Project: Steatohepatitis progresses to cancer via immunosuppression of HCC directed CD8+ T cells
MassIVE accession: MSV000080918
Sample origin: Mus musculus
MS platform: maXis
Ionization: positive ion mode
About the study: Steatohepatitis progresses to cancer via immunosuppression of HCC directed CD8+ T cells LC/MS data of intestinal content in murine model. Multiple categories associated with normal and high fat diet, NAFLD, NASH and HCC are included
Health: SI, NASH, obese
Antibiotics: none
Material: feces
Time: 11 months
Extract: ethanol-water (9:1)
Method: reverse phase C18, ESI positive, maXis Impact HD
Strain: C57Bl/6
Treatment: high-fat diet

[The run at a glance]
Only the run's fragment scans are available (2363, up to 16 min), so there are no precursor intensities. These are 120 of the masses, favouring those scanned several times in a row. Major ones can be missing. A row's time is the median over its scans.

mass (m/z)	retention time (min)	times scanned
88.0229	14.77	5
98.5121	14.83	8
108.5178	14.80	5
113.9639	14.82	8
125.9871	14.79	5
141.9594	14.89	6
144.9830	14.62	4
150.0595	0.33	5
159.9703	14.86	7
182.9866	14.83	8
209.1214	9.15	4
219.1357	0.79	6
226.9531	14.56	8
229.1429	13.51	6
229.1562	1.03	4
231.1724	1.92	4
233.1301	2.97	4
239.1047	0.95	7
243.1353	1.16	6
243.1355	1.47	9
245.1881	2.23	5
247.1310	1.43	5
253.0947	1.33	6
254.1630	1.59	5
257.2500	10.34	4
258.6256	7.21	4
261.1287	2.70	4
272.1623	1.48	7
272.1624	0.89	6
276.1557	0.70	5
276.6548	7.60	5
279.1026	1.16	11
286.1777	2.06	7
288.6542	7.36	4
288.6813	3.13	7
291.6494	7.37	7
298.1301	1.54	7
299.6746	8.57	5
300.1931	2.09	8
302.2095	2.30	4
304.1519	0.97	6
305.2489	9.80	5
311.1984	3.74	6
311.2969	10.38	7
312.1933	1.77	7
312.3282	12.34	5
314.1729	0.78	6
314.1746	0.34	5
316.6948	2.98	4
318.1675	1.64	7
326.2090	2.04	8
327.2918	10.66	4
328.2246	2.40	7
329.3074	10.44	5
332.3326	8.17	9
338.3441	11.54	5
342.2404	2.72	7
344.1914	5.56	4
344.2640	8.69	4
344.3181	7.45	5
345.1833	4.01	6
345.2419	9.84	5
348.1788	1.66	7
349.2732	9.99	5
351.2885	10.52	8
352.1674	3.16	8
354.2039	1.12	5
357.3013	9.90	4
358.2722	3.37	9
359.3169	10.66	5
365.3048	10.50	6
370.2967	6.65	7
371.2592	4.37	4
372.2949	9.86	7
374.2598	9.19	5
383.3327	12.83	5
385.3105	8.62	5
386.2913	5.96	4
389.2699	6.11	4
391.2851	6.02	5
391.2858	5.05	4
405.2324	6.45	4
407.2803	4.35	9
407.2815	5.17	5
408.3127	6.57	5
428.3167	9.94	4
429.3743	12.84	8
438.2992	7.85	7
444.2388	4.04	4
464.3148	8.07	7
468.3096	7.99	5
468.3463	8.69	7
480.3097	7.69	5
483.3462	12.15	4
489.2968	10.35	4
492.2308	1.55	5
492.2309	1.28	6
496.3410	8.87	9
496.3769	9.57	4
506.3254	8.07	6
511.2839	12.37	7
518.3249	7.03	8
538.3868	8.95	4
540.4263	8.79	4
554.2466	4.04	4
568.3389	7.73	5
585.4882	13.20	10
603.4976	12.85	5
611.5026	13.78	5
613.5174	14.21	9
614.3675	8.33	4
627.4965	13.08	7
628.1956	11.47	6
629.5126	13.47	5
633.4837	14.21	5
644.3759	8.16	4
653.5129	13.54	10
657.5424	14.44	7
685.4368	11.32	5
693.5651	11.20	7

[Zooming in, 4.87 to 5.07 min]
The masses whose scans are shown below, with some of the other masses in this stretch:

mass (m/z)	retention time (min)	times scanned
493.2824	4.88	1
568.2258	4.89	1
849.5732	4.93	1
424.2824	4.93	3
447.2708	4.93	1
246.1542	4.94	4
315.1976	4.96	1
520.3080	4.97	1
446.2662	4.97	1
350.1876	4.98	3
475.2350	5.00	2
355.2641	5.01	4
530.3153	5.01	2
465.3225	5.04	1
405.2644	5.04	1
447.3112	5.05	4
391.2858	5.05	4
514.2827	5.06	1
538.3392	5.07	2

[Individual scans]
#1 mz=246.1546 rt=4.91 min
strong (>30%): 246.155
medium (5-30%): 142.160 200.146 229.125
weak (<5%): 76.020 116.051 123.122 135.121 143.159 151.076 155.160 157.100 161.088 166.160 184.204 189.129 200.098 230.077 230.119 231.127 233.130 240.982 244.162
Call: [M+H]+ of C12H23NO2S; best candidate, uncertain: 2-octyl-1,3-thiazolidine-4-carboxylic acid, CCCCCCCCC1NC(C(=O)O)CS1. Estimated probability 0.62.
Chance of each structure for C12H23NO2S [M+H]+: 2-octyl-1,3-thiazolidine-4-carboxylic acid, CCCCCCCCC1NC(C(=O)O)CS1, p=0.62 | other, p=0.38
Peaks: 246.155: C12H24NO2S+ precursor | 230.119: C11H20NO2S+ (loss of CH4) | 229.125: C12H21O2S+ (loss of NH3) | 200.146: C11H22NS+ (loss of CH2O2) | 166.160: C11H20N+ (loss of CH4O2S) | 142.160: C9H20N+ (loss of C3H4O2S) | 76.020: C2H6NS+ (loss of C10H18O2)

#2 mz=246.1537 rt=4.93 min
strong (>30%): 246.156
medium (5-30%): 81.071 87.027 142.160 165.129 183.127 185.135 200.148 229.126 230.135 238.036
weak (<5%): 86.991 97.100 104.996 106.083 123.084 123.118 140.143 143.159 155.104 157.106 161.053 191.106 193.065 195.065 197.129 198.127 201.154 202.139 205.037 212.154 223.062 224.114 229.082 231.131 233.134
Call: [M+H]+ of C12H23NO2S; best candidate, uncertain: 2-octyl-1,3-thiazolidine-4-carboxylic acid, CCCCCCCCC1NC(C(=O)O)CS1. This scan alone may not settle the call. Estimated probability 0.64.
Chance of each structure for C12H23NO2S [M+H]+: 2-octyl-1,3-thiazolidine-4-carboxylic acid, CCCCCCCCC1NC(C(=O)O)CS1, p=0.64 | other, p=0.36
Peaks: 229.126: C12H21O2S+ (loss of NH3) | 200.148: C11H22NS+ (loss of CH2O2) | 185.135: C11H21S+ (loss of CH3NO2) | 165.129: C11H17O+ | 157.106: C9H17S+ (loss of C3H7NO2) | 142.160: C9H20N+ (loss of C3H4O2S) | 140.143: C9H18N+ (loss of C3H6O2S) | 123.118: C9H15+ (loss of C3H9NO2S) | 97.100: C7H13+ (loss of C5H11NO2S) | 87.027: C4H7S+ (loss of C8H17NO2) | 86.991: C3H3OS+ (loss of C9H21NO) | 81.071: C6H9+ (loss of C6H15NO2S)

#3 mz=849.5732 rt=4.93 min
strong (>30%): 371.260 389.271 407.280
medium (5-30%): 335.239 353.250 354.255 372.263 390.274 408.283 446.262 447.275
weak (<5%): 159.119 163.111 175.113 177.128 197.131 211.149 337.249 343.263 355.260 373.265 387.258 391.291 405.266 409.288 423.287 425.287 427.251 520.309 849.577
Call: Ion formula probably C48H81O12+. Estimated probability 0.82.
Peaks: 849.577: C48H81O12+ precursor | 447.275: C26H39O6+ | 407.280: C24H39O5+ | 405.266: C24H37O5+ | 389.271: C24H37O4+ | 371.260: C24H35O3+ | 355.260: C24H35O2+ | 353.250: C24H33O2+ | 335.239: C24H31O+

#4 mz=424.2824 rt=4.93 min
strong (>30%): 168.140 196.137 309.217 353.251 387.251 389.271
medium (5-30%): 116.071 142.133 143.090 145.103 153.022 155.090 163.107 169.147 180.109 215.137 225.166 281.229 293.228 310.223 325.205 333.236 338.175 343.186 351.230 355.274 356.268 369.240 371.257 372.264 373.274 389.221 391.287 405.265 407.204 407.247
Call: Ion C22H38N3O5+, likely [M+H]+ of C22H37N3O5; structure open. Estimated probability 0.92.
Peaks: 371.257: C19H35N2O5+ (loss of C3H3N) | 369.240: C19H33N2O5+ (loss of C3H5N) | 351.230: C19H31N2O4+ (loss of C3H7NO) | 338.175: C16H24N3O5+ (loss of C6H14) | 333.236: C16H33N2O5+ (loss of C6H5N) | 309.217: C17H29N2O3+ (loss of C5H9NO2) | 281.229: C21H29+ | 225.166: C17H21+ | 168.140: C10H18NO+ | 163.107: C6H15N2O3+ | 145.103: C11H13+ | 142.133: C7H16N3+ | 116.071: C5H10NO2+

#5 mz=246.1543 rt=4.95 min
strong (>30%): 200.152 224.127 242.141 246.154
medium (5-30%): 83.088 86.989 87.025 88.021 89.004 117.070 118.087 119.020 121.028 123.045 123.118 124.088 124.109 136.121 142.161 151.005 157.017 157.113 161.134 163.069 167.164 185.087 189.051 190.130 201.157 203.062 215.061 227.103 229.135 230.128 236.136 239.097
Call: The ion is C12H24NO2S+. This scan alone may not settle the call.

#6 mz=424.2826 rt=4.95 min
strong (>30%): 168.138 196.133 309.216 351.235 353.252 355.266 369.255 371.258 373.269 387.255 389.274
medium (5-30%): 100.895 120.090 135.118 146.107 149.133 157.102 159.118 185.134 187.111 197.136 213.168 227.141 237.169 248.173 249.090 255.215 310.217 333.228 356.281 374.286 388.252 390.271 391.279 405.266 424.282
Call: Ion C22H38N3O5+, likely [M+H]+ of C22H37N3O5; structure open. This scan alone may not settle the call. Estimated probability 0.73.
Peaks: 424.282: C22H38N3O5+ precursor | 356.281: C20H38NO4+ (loss of C2N2O) | 309.216: C17H29N2O3+ (loss of C5H9NO2) | 237.169: C11H25O5+ (loss of C11H13N3) | 227.141: C11H19N2O3+ (loss of C11H19NO2) | 196.133: C11H18NO2+ | 187.111: C13H15O+ | 185.134: C14H17+ | 168.138: C10H18NO+ | 159.118: C12H15+ | 157.102: C12H13+ | 149.133: C11H17+ | 135.118: C10H15+

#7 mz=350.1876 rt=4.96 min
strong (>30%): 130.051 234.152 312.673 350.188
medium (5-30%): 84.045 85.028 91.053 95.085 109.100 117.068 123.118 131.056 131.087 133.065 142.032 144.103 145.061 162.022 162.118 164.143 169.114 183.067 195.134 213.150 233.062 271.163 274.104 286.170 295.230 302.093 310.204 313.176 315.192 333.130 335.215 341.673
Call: Precursor loses CH2O2 + H2O to 286.170. Low-mass fragments fit 123.118 C9H15+, 84.045 C4H6NO+. Possible markers: 84.045 (glutamate or glutamine fragment).

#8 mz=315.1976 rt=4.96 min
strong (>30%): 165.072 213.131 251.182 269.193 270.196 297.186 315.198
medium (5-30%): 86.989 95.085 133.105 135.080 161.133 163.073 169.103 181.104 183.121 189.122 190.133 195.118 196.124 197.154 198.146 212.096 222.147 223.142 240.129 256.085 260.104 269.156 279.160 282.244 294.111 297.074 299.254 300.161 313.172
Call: The ion is C20H27O3+. Estimated probability 0.90.
Peaks: 315.198: C20H27O3+ precursor | 297.186: C20H25O2+ (loss of H2O) | 269.193: C19H25O+ (loss of CH2O2) | 269.156: C18H21O2+ (loss of C2H6O) | 251.182: C19H23+ (loss of CH2O2 + H2O) | 197.154: C12H21O2+ (loss of C8H6O) | 195.118: C15H15+ (loss of C5H12O3) | 169.103: C13H13+ (loss of C7H14O3) | 165.072: C13H9+ | 161.133: C12H17+ (loss of C8H10O3) | 135.080: C9H11O+ (loss of C11H16O2) | 95.085: C7H11+

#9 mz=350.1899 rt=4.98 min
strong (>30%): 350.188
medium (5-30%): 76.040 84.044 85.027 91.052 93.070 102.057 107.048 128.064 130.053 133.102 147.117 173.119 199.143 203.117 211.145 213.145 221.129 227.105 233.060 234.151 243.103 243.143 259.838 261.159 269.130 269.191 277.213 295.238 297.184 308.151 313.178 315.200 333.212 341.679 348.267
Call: Low-mass fragments fit 102.057 C4H8NO2+, 76.040 C2H6NO2+.

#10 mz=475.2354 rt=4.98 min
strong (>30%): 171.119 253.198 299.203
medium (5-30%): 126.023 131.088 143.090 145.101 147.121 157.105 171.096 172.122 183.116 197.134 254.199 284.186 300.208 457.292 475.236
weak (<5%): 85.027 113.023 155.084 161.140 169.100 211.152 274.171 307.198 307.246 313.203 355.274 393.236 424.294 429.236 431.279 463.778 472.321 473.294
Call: Ion C26H35O8+, likely [M+H]+ of C26H34O8; structure open. Estimated probability 0.89.
Peaks: 475.236: C26H35O8+ precursor | 313.203: C17H29O5+ (loss of C9H6O3) | 299.203: C20H27O2+ (loss of C6H8O6) | 253.198: C19H25+ | 197.134: C15H17+ | 183.116: C14H15+ | 171.119: C13H15+ | 155.084: C12H11+ | 145.101: C11H13+ | 131.088: C10H11+ | 113.023: C5H5O3+ | 85.027: C4H5O2+

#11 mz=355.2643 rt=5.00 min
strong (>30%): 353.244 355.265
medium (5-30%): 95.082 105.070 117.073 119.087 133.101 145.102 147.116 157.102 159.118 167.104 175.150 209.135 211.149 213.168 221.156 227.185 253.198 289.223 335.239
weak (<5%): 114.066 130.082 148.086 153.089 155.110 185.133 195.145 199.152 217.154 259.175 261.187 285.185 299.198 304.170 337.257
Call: Ion formula probably C24H35O2+. Estimated probability 0.84.
Peaks: 355.265: C24H35O2+ precursor | 337.257: C24H33O+ (loss of H2O) | 299.198: C20H27O2+ (loss of C4H8) | 285.185: C19H25O2+ (loss of C5H10) | 261.187: C17H25O2+ (loss of C7H10) | 253.198: C19H25+ (loss of C5H10O2) | 221.156: C14H21O2+ (loss of C10H14) | 211.149: C16H19+ (loss of C8H16O2) | 209.135: C16H17+ (loss of C8H18O2) | 185.133: C14H17+ (loss of C10H18O2) | 175.150: C13H19+ (loss of C11H16O2) | 159.118: C12H15+ (loss of C12H20O2) | 157.102: C12H13+ (loss of C12H22O2) | 147.116: C11H15+ | 145.102: C11H13+ | 133.101: C10H13+ | 119.087: C9H11+ | 105.070: C8H9+

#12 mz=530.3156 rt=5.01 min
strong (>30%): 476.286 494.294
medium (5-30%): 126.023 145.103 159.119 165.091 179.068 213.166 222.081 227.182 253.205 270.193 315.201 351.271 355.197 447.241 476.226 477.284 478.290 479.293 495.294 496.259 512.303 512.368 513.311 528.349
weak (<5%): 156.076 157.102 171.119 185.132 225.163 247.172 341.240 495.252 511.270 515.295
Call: Ion C27H48NO7S+, likely [M+H]+ of C27H47NO7S; structure open. Estimated probability 0.75.
Chance of each structure for C27H47NO7S [M+H]+: CC(CCC(=O)N(C)CCS(=O)(=O)O)C1CCC2C3C(O)CC4CC(O)CCC4(C)C3CC(O)C12C, p=0.19 | CC(CCC(=O)N(C)CCS(=O)(=O)O)C1CCC2C3C(O)C(O)C4CC(O)CCC4(C)C3CCC12C, p=0.06 | CCC12C(O)CC3C(C(O)CC4CC(O)CCC43C)C1CCC2C(C)CCC(=O)NCCS(=O)(=O)O, p=0.05 | CC(CS(=O)(=O)O)NC(=O)CCC(C)C1CCC2C3C(O)CC4CC(O)CCC4(C)C3CC(O)C12C, p=0.04 | CC(CCC(=O)NCC(C)S(=O)(=O)O)C1CCC2C3C(O)CC4CC(O)CCC4(C)C3CC(O)C12C, p=0.04 | other, p=0.62
Peaks: 512.303: C27H46NO6S+ (loss of H2O) | 494.294: C27H44NO5S+ (loss of 2 H2O) | 476.286: C27H42NO4S+ (loss of 3 H2O) | 447.241: C22H39O7S+ (loss of C5H9N) | 355.197: C19H31O4S+ (loss of C8H17NO3) | 315.201: C17H31O3S+ | 270.193: C15H28NOS+ | 225.163: C17H21+ | 222.081: C8H16NO4S+ | 185.132: C14H17+ | 165.091: C10H13O2+ | 157.102: C12H13+ | 145.103: C11H13+ | 126.023: C2H8NO3S+

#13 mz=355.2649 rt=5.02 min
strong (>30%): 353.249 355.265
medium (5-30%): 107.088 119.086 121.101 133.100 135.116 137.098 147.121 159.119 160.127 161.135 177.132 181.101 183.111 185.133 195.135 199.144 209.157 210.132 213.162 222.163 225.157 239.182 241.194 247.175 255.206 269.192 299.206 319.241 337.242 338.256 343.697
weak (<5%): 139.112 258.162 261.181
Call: Ion formula probably C24H35O2+.

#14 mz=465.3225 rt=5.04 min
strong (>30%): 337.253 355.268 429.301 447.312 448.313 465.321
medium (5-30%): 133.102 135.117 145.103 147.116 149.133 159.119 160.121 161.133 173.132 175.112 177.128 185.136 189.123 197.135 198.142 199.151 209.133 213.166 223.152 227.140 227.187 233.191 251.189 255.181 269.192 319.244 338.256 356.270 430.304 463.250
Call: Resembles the [M+H]+ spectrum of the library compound (CC(CCC(=O)OCCCO)C1CCC2C3C(=O)CC4CC(O)CCC4(C)C3CCC12C, m/z 449.3262); the precursor differs by +O. 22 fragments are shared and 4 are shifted. Likely C27H44O6, observed as [M+H]+. The formula is firmer than the structure.
Peaks: 465.321: C27H45O6+ precursor | 447.312: C27H43O5+ (loss of H2O) | 429.301: C27H41O4+ (loss of 2 H2O) | 355.268: C24H35O2+ | 337.253: C24H33O+ | 319.244: C24H31+ | 213.166: C16H21+ | 209.133: C16H17+ | 199.151: C15H19+ | 177.128: C12H17O+ | 175.112: C12H15O+ | 173.132: C13H17+ | 161.133: C12H17+ | 159.119: C12H15+ | 149.133: C11H17+ | 147.116: C11H15+ | 145.103: C11H13+ | 135.117: C10H15+ | 133.102: C10H13+

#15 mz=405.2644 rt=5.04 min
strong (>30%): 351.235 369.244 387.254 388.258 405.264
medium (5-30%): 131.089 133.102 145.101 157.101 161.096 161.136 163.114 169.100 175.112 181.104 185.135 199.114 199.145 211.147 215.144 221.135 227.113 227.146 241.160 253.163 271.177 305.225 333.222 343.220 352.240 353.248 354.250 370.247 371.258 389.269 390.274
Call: The ion is C24H37O5+. Estimated probability 1.00.
Peaks: 405.264: C24H37O5+ precursor | 387.254: C24H35O4+ (loss of H2O) | 369.244: C24H33O3+ (loss of 2 H2O) | 351.235: C24H31O2+ (loss of 3 H2O) | 333.222: C24H29O+ | 305.225: C23H29+ | 241.160: C17H21O+ (loss of C7H16O4) | 227.146: C16H19O+ (loss of C8H18O4) | 221.135: C17H17+ | 215.144: C15H19O+ (loss of C9H18O4) | 211.147: C16H19+ (loss of C8H18O5) | 199.114: C14H15O+ | 185.135: C14H17+ | 175.112: C12H15O+ | 169.100: C13H13+ | 163.114: C11H15O+ | 161.096: C11H13O+ | 157.101: C12H13+ | 145.101: C11H13+ | 133.102: C10H13+

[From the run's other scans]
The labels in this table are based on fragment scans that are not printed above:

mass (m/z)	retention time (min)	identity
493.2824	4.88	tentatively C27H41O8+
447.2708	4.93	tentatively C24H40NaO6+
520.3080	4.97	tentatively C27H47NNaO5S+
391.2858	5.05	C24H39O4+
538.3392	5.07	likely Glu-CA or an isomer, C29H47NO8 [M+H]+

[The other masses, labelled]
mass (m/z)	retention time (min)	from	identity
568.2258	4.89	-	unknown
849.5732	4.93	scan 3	tentatively C48H81O12+
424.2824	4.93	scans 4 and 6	probably C22H37N3O5 [M+H]+
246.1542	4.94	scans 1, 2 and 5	tentatively 2-octyl-1,3-thiazolidine-4-carboxylic acid, C12H23NO2S [M+H]+
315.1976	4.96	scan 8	C20H27O3+
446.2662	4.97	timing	probably [M+Na]+ of the molecule that gives 424.2824 (C22H37N3O5)
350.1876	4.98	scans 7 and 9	unknown
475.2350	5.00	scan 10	probably C26H34O8 [M+H]+
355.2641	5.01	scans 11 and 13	tentatively C24H35O2+
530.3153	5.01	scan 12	probably C27H47NO7S [M+H]+
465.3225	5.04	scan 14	probably C27H44O6 [M+H]+
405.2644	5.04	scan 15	C24H37O5+
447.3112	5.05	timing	probably [M+H-H2O]+ of the molecule that gives 465.3225 (C27H44O6)
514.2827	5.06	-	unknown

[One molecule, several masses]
- At 4.93 min, 2 masses probably come from one molecule, C22H37N3O5: 424.2824 [M+H]+ and 446.2662 [M+Na]+.
- At 5.04 min, 2 masses probably come from one molecule, C27H44O6: 465.3225 [M+H]+ and 447.3112 [M+H-H2O]+.